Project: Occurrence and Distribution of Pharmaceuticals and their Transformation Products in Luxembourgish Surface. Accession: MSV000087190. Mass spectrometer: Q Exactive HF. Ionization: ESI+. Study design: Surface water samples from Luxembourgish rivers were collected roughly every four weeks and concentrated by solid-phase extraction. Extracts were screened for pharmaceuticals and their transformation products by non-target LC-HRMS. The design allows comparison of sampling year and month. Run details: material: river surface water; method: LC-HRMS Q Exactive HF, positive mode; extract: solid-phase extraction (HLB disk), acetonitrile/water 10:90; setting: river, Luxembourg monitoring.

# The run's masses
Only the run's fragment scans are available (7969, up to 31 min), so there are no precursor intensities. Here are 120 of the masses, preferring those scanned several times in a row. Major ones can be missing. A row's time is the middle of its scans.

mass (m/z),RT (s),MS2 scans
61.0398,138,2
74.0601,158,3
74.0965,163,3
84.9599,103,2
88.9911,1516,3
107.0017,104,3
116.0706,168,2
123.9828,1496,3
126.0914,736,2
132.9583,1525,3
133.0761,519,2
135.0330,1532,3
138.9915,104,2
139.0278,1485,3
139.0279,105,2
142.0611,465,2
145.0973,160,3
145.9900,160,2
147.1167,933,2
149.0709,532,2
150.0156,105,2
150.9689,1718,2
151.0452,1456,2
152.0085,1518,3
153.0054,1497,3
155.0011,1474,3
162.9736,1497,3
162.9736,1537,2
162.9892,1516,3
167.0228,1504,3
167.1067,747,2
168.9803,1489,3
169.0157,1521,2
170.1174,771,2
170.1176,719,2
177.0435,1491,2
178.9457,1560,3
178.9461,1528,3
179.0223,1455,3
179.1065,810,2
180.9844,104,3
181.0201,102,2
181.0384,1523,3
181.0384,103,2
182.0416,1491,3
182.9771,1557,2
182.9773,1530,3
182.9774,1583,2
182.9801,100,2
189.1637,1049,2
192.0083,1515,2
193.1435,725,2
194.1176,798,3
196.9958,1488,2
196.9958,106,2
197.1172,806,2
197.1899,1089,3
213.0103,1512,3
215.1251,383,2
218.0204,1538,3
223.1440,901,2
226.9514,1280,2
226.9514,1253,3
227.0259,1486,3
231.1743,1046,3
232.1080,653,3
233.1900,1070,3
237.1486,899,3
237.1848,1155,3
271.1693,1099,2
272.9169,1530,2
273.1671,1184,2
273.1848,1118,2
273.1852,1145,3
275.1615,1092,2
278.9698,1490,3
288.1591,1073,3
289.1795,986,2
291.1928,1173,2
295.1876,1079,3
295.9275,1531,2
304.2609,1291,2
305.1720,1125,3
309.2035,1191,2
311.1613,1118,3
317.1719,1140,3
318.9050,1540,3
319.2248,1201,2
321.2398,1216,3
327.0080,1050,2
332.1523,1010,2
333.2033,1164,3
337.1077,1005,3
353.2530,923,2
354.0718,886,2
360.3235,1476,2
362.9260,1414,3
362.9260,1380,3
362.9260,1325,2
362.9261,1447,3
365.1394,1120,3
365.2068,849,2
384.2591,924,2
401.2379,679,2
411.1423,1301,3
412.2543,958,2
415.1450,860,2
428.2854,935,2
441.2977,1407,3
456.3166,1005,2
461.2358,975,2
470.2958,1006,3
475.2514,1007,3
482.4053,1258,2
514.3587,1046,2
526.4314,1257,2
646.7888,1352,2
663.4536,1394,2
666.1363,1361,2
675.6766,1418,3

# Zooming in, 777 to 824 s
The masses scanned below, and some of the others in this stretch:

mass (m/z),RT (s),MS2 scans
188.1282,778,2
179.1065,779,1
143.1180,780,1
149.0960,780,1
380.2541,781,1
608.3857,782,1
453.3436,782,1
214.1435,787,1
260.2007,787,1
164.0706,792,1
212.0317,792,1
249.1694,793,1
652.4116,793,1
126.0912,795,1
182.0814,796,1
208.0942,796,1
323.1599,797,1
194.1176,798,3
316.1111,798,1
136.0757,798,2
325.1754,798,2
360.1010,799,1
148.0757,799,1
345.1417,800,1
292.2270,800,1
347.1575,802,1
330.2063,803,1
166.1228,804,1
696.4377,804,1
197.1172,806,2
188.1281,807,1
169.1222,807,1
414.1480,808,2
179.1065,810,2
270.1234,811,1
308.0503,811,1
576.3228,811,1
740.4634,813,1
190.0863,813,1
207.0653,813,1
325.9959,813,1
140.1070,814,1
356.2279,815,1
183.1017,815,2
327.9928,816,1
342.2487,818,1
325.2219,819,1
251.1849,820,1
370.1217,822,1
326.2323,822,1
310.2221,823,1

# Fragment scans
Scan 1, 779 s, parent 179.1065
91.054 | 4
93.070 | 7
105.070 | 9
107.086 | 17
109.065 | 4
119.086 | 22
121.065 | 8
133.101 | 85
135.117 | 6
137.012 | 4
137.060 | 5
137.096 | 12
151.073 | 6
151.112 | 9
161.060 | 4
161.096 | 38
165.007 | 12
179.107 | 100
Likely formula C11H14O2 ([M+H]+, ion C11H15O2+). (p = 0.77).
Possible structures (probability):
Loliolide, CC1(C)CC(O)CC2(C)OC(=O)C=C12 as [M+H-H2O]+: 0.19
4a,7-dimethyl-6,8a-dihydro-5H-chromen-2-one, CC1=CC2OC(=O)C=CC2(C)CC1 as [M+H]+: 0.04
other: 0.77
Peak assignments:
179.107 C11H15O2+ (precursor)
161.096 C11H13O+ (loss of H2O)
151.112 C10H15O+ (loss of CO)
137.096 C9H13O+ (loss of C2H2O)
137.060 C8H9O2+ (loss of C3H6)
135.117 C10H15+ (loss of CO2)
133.101 C10H13+ (loss of CH2O2)
121.065 C8H9O+ (loss of C3H6O)
119.086 C9H11+ (loss of C2H4O2)
109.065 C7H9O+ (loss of C4H6O)
107.086 C8H11+ (loss of C3H4O2)
105.070 C8H9+ (loss of C3H6O2)
93.070 C7H9+ (loss of C4H6O2)
91.054 C7H7+ (loss of C4H8O2)

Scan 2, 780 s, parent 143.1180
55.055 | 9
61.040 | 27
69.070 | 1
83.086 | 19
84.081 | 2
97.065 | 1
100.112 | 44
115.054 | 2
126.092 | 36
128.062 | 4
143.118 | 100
Likely formula C7H14N2O ([M+H]+, ion C7H15N2O+). (p = 0.99).
Peak assignments:
143.118 C7H15N2O+ (precursor)
126.092 C7H12NO+ (loss of NH3)
100.112 C6H14N+ (loss of HNCO)
83.086 C6H11+ (loss of CH4N2O)
55.055 C4H7+ (loss of C3H8N2O)

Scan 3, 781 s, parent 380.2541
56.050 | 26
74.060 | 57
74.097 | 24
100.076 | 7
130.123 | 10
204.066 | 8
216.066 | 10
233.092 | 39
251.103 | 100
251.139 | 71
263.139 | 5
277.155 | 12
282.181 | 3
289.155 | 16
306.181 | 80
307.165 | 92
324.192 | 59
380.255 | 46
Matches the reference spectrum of Celiprolol. Formula C20H33N3O4, ion [M+H]+, structure CCN(CC)C(=O)Nc1ccc(OCC(O)CNC(C)(C)C)c(C(C)=O)c1. (Organic oxygen compounds / Organooxygen compounds).
Peak assignments:
380.255 C20H34N3O4+ (precursor)
324.192 C16H26N3O4+ (*NCC(O)COc1ccc(NC(=O)N(CC)CC)cc1C(C)=O)
307.165 C16H23N2O4+ (loss of C4H11N)
306.181 C16H24N3O3+ (loss of C4H10O)
282.181 C14H24N3O3+ (loss of C6H10O)
277.155 C15H21N2O3+
263.139 C14H19N2O3+ (*COc1ccc(NC(=O)N(CC)CC)cc1C(C)=O)
251.139 C13H19N2O3+ (*Oc1ccc(NC(=O)N(CC)CC)cc1C(C)=O)
251.103 C12H15N2O4+
204.066 C11H10NO3+
130.123 C7H16NO+ (*CC(O)CNC(C)(C)C)
100.076 C5H10NO+ (*C(=O)N(CC)CC)
74.097 C4H12N+
74.060 C3H8NO+
56.050 C3H6N+

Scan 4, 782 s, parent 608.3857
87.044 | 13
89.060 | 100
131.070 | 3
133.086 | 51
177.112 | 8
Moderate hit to HO-PEG13-OH, OCCOCCOCCOCCOCCOCCOCCOCCOCCOCCOCCOCCOCCO; C26H54O14 as [M+NH4]+. The formula is firmer than the structure.
Peak assignments:
177.112 C8H17O4+
133.086 C6H13O3+
89.060 C4H9O2+
87.044 C4H7O2+

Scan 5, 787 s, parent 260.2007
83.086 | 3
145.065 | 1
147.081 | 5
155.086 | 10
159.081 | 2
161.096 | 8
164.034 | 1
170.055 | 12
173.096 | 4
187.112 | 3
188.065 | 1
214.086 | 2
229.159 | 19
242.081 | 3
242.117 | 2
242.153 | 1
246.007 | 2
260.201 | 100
Ion formula probably C17H26NO+. (p = 0.86).
Peak assignments:
260.201 C17H26NO+ (precursor)
229.159 C16H21O+ (loss of CH5N)
187.112 C13H15O+ (loss of C4H11N)
173.096 C12H13O+ (loss of C5H13N)
161.096 C11H13O+ (loss of C6H13N)
159.081 C11H11O+
147.081 C10H11O+
145.065 C10H9O+
83.086 C6H11+

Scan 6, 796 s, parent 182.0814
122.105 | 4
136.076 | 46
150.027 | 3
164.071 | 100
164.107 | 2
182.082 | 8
Composition C9H12NO3+; not identified further. (p = 1.00).
Peak assignments:
182.082 C9H12NO3+ (precursor)
164.071 C9H10NO2+ (loss of H2O)
136.076 C8H10NO+ (loss of CH2O2)

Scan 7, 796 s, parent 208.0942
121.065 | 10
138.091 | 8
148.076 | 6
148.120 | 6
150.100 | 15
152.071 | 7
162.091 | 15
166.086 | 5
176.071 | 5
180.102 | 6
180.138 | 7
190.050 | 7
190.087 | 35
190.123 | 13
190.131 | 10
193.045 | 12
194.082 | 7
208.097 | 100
Composition C11H14NO3+; not identified further. (p = 0.91).
Peak assignments:
208.097 C11H14NO3+ (precursor)
194.082 C10H12NO3+ (loss of CH2)
190.087 C11H12NO2+ (loss of H2O)
180.102 C10H14NO2+ (loss of CO)
176.071 C10H10NO2+ (loss of CH4O)
166.086 C9H12NO2+ (loss of C2H2O)
162.091 C10H12NO+ (loss of CH2O2)
152.071 C8H10NO2+ (loss of C3H4O)
148.076 C9H10NO+ (loss of C2H4O2)
138.091 C8H12NO+ (loss of C3H2O2)
121.065 C8H9O+ (loss of C3H5NO2)

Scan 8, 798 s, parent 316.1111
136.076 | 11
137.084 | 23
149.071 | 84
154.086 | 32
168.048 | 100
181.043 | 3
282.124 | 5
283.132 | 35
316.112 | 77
Neutral formula C16H17N3O2S ([M+H]+); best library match Omeprazole 4-desmethylthioether, SMILES COc1ccc2[nH]c(SCc3ncc(C)c(O)c3C)nc2c1. Belongs to Organoheterocyclic compounds / Benzimidazoles.
Peak assignments:
316.112 C16H18N3O2S+ (precursor)
283.132 C16H17N3O2+•
282.124 C16H16N3O2+ (loss of H2S)
168.048 C8H10NOS+ (*SCc1ncc(C)c(O)c1C)
149.071 C8H9N2O+ (*c1nc2cc(OC)ccc2[nH]1)
137.084 C8H11NO+•
136.076 C8H10NO+ (*Cc1ncc(C)c(O)c1C)

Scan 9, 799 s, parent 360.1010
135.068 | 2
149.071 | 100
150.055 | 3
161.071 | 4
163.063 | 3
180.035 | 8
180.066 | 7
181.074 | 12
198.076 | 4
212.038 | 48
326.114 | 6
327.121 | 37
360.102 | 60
C17H17N3O4S, seen as [M+H]+. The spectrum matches Omeprazole sulfide 5-carboxylic acid, COc1ccc2[nH]c(SCc3ncc(C(=O)O)c(OC)c3C)nc2c1 (MSI level 2).
Peak assignments:
360.102 C17H18N3O4S+ (precursor)
327.121 C17H17N3O4+•
326.114 C17H16N3O4+ (loss of H2S)
212.038 C9H10NO3S+ (*SCc1ncc(C(=O)O)c(OC)c1C)
181.074 C9H11NO3+•
180.066 C9H10NO3+ (*Cc1ncc(C(=O)O)c(OC)c1C)
161.071 C9H9N2O+
149.071 C8H9N2O+ (*c1nc2cc(OC)ccc2[nH]1)

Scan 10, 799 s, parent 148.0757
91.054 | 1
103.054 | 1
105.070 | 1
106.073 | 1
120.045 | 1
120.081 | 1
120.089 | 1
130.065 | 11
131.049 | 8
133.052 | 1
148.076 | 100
Composition C9H10NO+; not identified further. (p = 1.00).
Peak assignments:
148.076 C9H10NO+ (precursor)
131.049 C9H7O+ (loss of NH3)
130.065 C9H8N+ (loss of H2O)
120.081 C8H10N+ (loss of CO)
120.045 C7H6NO+ (loss of C2H4)
105.070 C8H9+ (loss of HNCO)
103.054 C8H7+ (loss of CH3NO)
91.054 C7H7+ (loss of C2H3NO)

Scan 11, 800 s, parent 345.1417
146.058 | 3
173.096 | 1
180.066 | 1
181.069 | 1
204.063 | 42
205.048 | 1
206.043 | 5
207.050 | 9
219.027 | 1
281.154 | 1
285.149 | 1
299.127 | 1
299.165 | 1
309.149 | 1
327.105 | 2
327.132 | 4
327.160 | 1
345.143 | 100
Ion formula probably C16H22N2NaO5+. (p = 0.83).
Peak assignments:
345.143 C16H22N2NaO5+ (precursor)
327.132 C16H20N2NaO4+ (loss of H2O)
207.050 C8H10NNaO4+•
206.043 C8H9NNaO4+
204.063 C9H11NNaO3+
146.058 C7H9NNaO+

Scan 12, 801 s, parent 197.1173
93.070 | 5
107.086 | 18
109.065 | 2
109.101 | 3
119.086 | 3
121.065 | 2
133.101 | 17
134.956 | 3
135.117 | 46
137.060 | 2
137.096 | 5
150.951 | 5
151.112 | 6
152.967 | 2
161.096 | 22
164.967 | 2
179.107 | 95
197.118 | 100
C11H16O3, seen as [M+H]+. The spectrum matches Loliolide, CC1(C)CC(O)CC2(C)OC(=O)C=C12 (MSI level 2). Belongs to Organoheterocyclic compounds / Benzofurans.
Peak assignments:
197.118 C11H17O3+ (precursor)
179.107 C11H15O2+ (loss of H2O)
161.096 C11H13O+ (loss of 2 H2O)
151.112 C10H15O+ (loss of CH2O2)
137.096 C9H13O+ (loss of C2H4O2)
137.060 C8H9O2+ (loss of C3H8O)
135.117 C10H15+ (loss of CH2O3)
133.101 C10H13+ (loss of CH2O2 + H2O)
121.065 C8H9O+ (loss of C3H8O2)
119.086 C9H11+ (loss of C2H6O3)
109.101 C8H13+ (loss of C3H4O3)
109.065 C7H9O+ (loss of C4H8O2)
107.086 C8H11+ (loss of C3H6O3)
93.070 C7H9+

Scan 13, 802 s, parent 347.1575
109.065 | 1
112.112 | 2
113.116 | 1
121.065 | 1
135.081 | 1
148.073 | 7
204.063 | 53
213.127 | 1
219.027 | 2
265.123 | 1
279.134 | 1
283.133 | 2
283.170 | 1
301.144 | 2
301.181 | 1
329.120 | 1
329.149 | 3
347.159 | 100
Ion formula probably C16H24N2NaO5+. (p = 0.59).
Peak assignments:
347.159 C16H24N2NaO5+ (precursor)
329.149 C16H22N2NaO4+ (loss of H2O)
204.063 C9H11NNaO3+
148.073 C7H11NNaO+
112.112 C7H14N+

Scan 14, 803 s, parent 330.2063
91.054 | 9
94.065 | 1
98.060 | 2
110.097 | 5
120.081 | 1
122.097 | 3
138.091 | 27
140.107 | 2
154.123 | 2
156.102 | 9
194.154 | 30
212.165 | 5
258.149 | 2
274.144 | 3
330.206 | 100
Likely formula C20H28NO3 ([M]+, ion C20H28NO3+). (p = 0.72).
Possible structures for C20H28NO3 [M]+ (probability):
CCCC[N+]1(C)C2CC(OC(=O)Cc3ccccc3)CC1C1OC12: 0.10
CC(C)C[N+]1(C)C2CC(OC(=O)Cc3ccccc3)CC1C1OC12 (in silico): 0.06
other: 0.84
Peak assignments:
330.206 C20H28NO3+ (precursor)
274.144 C16H20NO3+ (loss of C4H8)
258.149 C16H20NO2+ (loss of C4H8O)
212.165 C12H22NO2+
194.154 C12H20NO+
156.102 C8H14NO2+
154.123 C9H16NO+
140.107 C8H14NO+
138.091 C8H12NO+
122.097 C8H12N+
110.097 C7H12N+
98.060 C5H8NO+
94.065 C6H8N+
91.054 C7H7+

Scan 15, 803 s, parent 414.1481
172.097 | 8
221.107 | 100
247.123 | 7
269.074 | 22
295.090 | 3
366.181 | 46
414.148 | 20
Likely formula C21H23N3O4S ([M+H]+, ion C21H24N3O4S+). (p = 0.98). Likely class: Benzothiazepines.
Possible structures for C21H23N3O4S [M+H]+ (probability):
O=C(O)COCCN1CCN(C2=Nc3ccccc3S(=O)c3ccccc32)CC1 (in silico): 0.20
other: 0.80
Peak assignments:
414.148 C21H24N3O4S+ (precursor)
366.181 C21H24N3O3+ (loss of OS)
269.074 C15H13N2OS+
247.123 C17H15N2+
221.107 C15H13N2+
172.097 C8H14NO3+

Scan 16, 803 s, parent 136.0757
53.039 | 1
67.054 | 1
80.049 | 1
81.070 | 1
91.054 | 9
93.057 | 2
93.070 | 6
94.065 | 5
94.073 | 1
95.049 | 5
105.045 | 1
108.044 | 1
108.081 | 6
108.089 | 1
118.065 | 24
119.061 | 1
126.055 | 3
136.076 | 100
Composition C8H10NO+; not identified further. (p = 1.00).
Peak assignments:
136.076 C8H10NO+ (precursor)
118.065 C8H8N+ (loss of H2O)
108.081 C7H10N+ (loss of CO)
95.049 C6H7O+ (loss of C2H3N)
94.065 C6H8N+ (loss of C2H2O)
93.070 C7H9+ (loss of HNCO)
91.054 C7H7+ (loss of CH3NO)

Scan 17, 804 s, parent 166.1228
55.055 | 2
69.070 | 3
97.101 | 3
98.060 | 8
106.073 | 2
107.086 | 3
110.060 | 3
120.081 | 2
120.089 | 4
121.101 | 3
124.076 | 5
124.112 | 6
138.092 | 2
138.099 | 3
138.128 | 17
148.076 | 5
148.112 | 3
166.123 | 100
Composition C10H16NO+; not identified further. (p = 0.96).
Peak assignments:
166.123 C10H16NO+ (precursor)
148.112 C10H14N+ (loss of H2O)
138.128 C9H16N+ (loss of CO)
138.092 C8H12NO+ (loss of C2H4)
124.112 C8H14N+ (loss of C2H2O)
124.076 C7H10NO+ (loss of C3H6)
121.101 C9H13+ (loss of CH3NO)
120.081 C8H10N+ (loss of C2H6O)
110.060 C6H8NO+ (loss of C4H8)
107.086 C8H11+ (loss of C2H5NO)
98.060 C5H8NO+ (loss of C5H8)
97.101 C7H13+ (loss of C3H3NO)
69.070 C5H9+ (loss of C5H7NO)
55.055 C4H7+

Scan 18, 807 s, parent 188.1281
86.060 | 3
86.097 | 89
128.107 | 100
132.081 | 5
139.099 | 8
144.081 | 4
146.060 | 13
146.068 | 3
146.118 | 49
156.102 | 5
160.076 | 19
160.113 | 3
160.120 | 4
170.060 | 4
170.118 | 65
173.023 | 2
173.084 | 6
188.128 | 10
Likely formula C9H17NO3 ([M+H]+, ion C9H18NO3+). (p = 0.95). Likely class: Carboxylic acids and derivatives.
Peak assignments:
188.128 C9H18NO3+ (precursor)
170.118 C9H16NO2+ (loss of H2O)
156.102 C8H14NO2+ (loss of CH4O)
146.118 C7H16NO2+ (loss of C2H2O)
128.107 C7H14NO+ (loss of C2H4O2)
86.097 C5H12N+

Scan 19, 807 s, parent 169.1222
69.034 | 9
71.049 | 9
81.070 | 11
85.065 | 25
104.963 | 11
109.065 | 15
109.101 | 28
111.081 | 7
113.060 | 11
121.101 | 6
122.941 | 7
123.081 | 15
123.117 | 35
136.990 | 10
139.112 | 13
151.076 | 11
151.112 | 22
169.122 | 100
Composition C10H17O2+; not identified further. (p = 1.00).
Peak assignments:
169.122 C10H17O2+ (precursor)
151.112 C10H15O+ (loss of H2O)
139.112 C9H15O+ (loss of CH2O)
123.117 C9H15+ (loss of CH2O2)
123.081 C8H11O+ (loss of C2H6O)
121.101 C9H13+ (loss of CH4O2)
113.060 C6H9O2+ (loss of C4H8)
111.081 C7H11O+ (loss of C3H6O)
109.101 C8H13+ (loss of C2H4O2)
109.065 C7H9O+ (loss of C3H8O)
85.065 C5H9O+ (loss of C5H8O)
81.070 C6H9+ (loss of C4H8O2)
71.049 C4H7O+ (loss of C6H10O)
69.034 C4H5O+

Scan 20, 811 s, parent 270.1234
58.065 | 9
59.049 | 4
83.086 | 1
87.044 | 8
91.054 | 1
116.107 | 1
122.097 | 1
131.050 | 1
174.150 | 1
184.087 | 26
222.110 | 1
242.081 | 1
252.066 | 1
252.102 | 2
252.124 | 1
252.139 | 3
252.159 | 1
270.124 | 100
Likely formula C15H15N3O2 ([M+H]+, ion C15H16N3O2+). (p = 0.70).
Peak assignments:
270.124 C15H16N3O2+ (precursor)
184.087 C11H10N3+ (loss of C4H6O2)
122.097 C8H12N+
87.044 C4H7O2+
59.049 C3H7O+
58.065 C3H8N+

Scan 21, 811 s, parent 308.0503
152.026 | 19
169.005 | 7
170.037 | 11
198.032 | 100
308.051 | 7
Best structure, with high confidence: Clopidogrel carboxylic acid, O=C(O)C(c1ccccc1Cl)N1CCc2sccc2C1 (C15H14ClNO2S, [M+H]+). (p = 0.99). Likely class: Carboxylic acids and derivatives.
Possible structures for C15H14ClNO2S [M+H]+ (probability):
Clopidogrel carboxylic acid, O=C(O)C(c1ccccc1Cl)N1CCc2sccc2C1: 0.99
other: 0.01
Peak assignments:
308.051 C15H15ClNO2S+ (precursor)
198.032 C9H9ClNO2+
170.037 C8H9ClNO+
169.005 C8H6ClO2+ (*C(C(=O)O)c1ccccc1Cl)
152.026 C8H7ClN+

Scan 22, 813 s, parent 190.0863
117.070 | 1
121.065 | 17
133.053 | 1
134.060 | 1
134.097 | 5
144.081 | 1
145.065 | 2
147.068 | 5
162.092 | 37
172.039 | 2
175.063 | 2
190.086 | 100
Composition C11H12NO2+; not identified further. (p = 1.00).
Peak assignments:
190.086 C11H12NO2+ (precursor)
162.092 C10H12NO+ (loss of CO)
147.068 C9H9NO+•
145.065 C10H9O+ (loss of CH3NO)
134.097 C9H12N+ (loss of C2O2)
121.065 C8H9O+ (loss of C3H3NO)

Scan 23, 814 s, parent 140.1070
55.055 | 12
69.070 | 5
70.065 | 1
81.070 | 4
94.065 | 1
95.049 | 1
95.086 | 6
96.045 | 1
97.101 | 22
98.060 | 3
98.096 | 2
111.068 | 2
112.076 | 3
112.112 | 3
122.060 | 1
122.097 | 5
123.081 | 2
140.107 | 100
Composition C8H14NO+; not identified further. (p = 1.00).
Peak assignments:
140.107 C8H14NO+ (precursor)
123.081 C8H11O+ (loss of NH3)
122.097 C8H12N+ (loss of H2O)
112.112 C7H14N+ (loss of CO)
112.076 C6H10NO+ (loss of C2H4)
98.096 C6H12N+ (loss of C2H2O)
98.060 C5H8NO+ (loss of C3H6)
97.101 C7H13+ (loss of HNCO)
96.045 C5H6NO+ (loss of C3H8)
95.086 C7H11+ (loss of CH3NO)
95.049 C6H7O+ (loss of C2H7N)
94.065 C6H8N+ (loss of C2H6O)
81.070 C6H9+ (loss of C2H5NO)
70.065 C4H8N+ (loss of C4H6O)
69.070 C5H9+ (loss of C3H5NO)
55.055 C4H7+ (loss of C4H7NO)

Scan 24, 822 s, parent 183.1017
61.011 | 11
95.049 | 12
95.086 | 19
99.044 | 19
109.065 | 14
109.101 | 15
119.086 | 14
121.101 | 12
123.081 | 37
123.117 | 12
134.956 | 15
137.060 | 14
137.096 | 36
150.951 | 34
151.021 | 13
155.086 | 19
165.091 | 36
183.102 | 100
Likely formula C10H14O3 ([M+H]+, ion C10H15O3+). (p = 0.74).
Peak assignments:
183.102 C10H15O3+ (precursor)
165.091 C10H13O2+ (loss of H2O)
137.096 C9H13O+ (loss of CH2O2)
137.060 C8H9O2+ (loss of C2H6O)
123.081 C8H11O+ (loss of C2H4O2)
121.101 C9H13+ (loss of CH2O3)
119.086 C9H11+ (loss of CH2O2 + H2O)
109.101 C8H13+ (loss of C2H2O3)
109.065 C7H9O+ (loss of C3H6O2)
99.044 C5H7O2+ (loss of C5H8O)
95.086 C7H11+ (loss of C3H4O3)
95.049 C6H7O+ (loss of C4H8O2)

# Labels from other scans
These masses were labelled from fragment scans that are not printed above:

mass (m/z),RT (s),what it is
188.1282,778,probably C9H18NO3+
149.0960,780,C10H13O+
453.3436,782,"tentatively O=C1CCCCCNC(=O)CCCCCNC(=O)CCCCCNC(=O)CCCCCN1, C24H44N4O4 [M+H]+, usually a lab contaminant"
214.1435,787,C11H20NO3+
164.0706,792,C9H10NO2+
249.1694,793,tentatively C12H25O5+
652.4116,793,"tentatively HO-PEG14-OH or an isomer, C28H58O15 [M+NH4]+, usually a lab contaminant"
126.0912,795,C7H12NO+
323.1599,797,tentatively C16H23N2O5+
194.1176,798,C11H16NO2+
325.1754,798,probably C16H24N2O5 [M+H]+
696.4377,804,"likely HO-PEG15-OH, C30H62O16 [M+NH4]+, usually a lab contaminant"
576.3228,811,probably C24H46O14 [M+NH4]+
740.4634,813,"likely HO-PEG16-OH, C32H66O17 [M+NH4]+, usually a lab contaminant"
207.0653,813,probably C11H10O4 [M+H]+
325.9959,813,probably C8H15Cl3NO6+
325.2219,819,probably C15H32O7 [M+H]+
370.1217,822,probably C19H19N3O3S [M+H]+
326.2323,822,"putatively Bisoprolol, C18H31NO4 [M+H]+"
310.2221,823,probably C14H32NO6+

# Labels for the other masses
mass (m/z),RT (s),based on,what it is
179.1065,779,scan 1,probably C11H14O2 [M+H]+
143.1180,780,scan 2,probably C7H14N2O [M+H]+
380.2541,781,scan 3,"putatively Celiprolol, C20H33N3O4 [M+H]+"
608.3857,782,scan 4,"tentatively HO-PEG13-OH or an isomer, C26H54O14 [M+NH4]+, usually a lab contaminant"
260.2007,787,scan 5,tentatively C17H26NO+
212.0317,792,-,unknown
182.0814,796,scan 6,C9H12NO3+
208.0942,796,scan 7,C11H14NO3+
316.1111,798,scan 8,"putatively Omeprazole 4-desmethylthioether, C16H17N3O2S [M+H]+"
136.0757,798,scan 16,C8H10NO+
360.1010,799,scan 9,"putatively Omeprazole sulfide 5-carboxylic acid, C17H17N3O4S [M+H]+"
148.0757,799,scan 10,C9H10NO+
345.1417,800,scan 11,tentatively C16H22N2NaO5+
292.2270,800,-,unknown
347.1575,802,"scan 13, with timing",probably [M+Na]+ of the molecule that gives 325.1754 (C16H24N2O5)
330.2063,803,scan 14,probably C20H28NO3 [M]+
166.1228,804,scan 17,C10H16NO+
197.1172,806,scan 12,"putatively Loliolide, C11H16O3 [M+H]+"
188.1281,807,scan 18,probably C9H17NO3 [M+H]+
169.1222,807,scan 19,C10H17O2+
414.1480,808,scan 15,probably C21H23N3O4S [M+H]+
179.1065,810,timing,probably [M+H-H2O]+ of the molecule that gives 197.1172 (putatively Loliolide)
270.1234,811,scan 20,probably C15H15N3O2 [M+H]+
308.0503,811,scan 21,"Clopidogrel carboxylic acid, C15H14ClNO2S [M+H]+"
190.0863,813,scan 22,C11H12NO2+
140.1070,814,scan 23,C8H14NO+
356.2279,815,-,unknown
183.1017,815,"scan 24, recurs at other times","probably C10H14O3 [M+H]+ (perhaps background, or a peak's tail)"
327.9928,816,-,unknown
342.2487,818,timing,probably [M+NH4]+ of the molecule that gives 325.2219 (C15H32O7)
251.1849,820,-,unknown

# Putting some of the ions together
- At 798 s, 2 masses probably come from one molecule, C16H24N2O5: 325.1754 [M+H]+ and 347.1575 [M+Na]+.
- At 806 s, 2 masses probably come from one molecule, putatively Loliolide (C11H16O3): 197.1172 [M+H]+ and 179.1065 [M+H-H2O]+.
- At 819 s, 2 masses probably come from one molecule, C15H32O7: 325.2219 [M+H]+ and 342.2487 [M+NH4]+.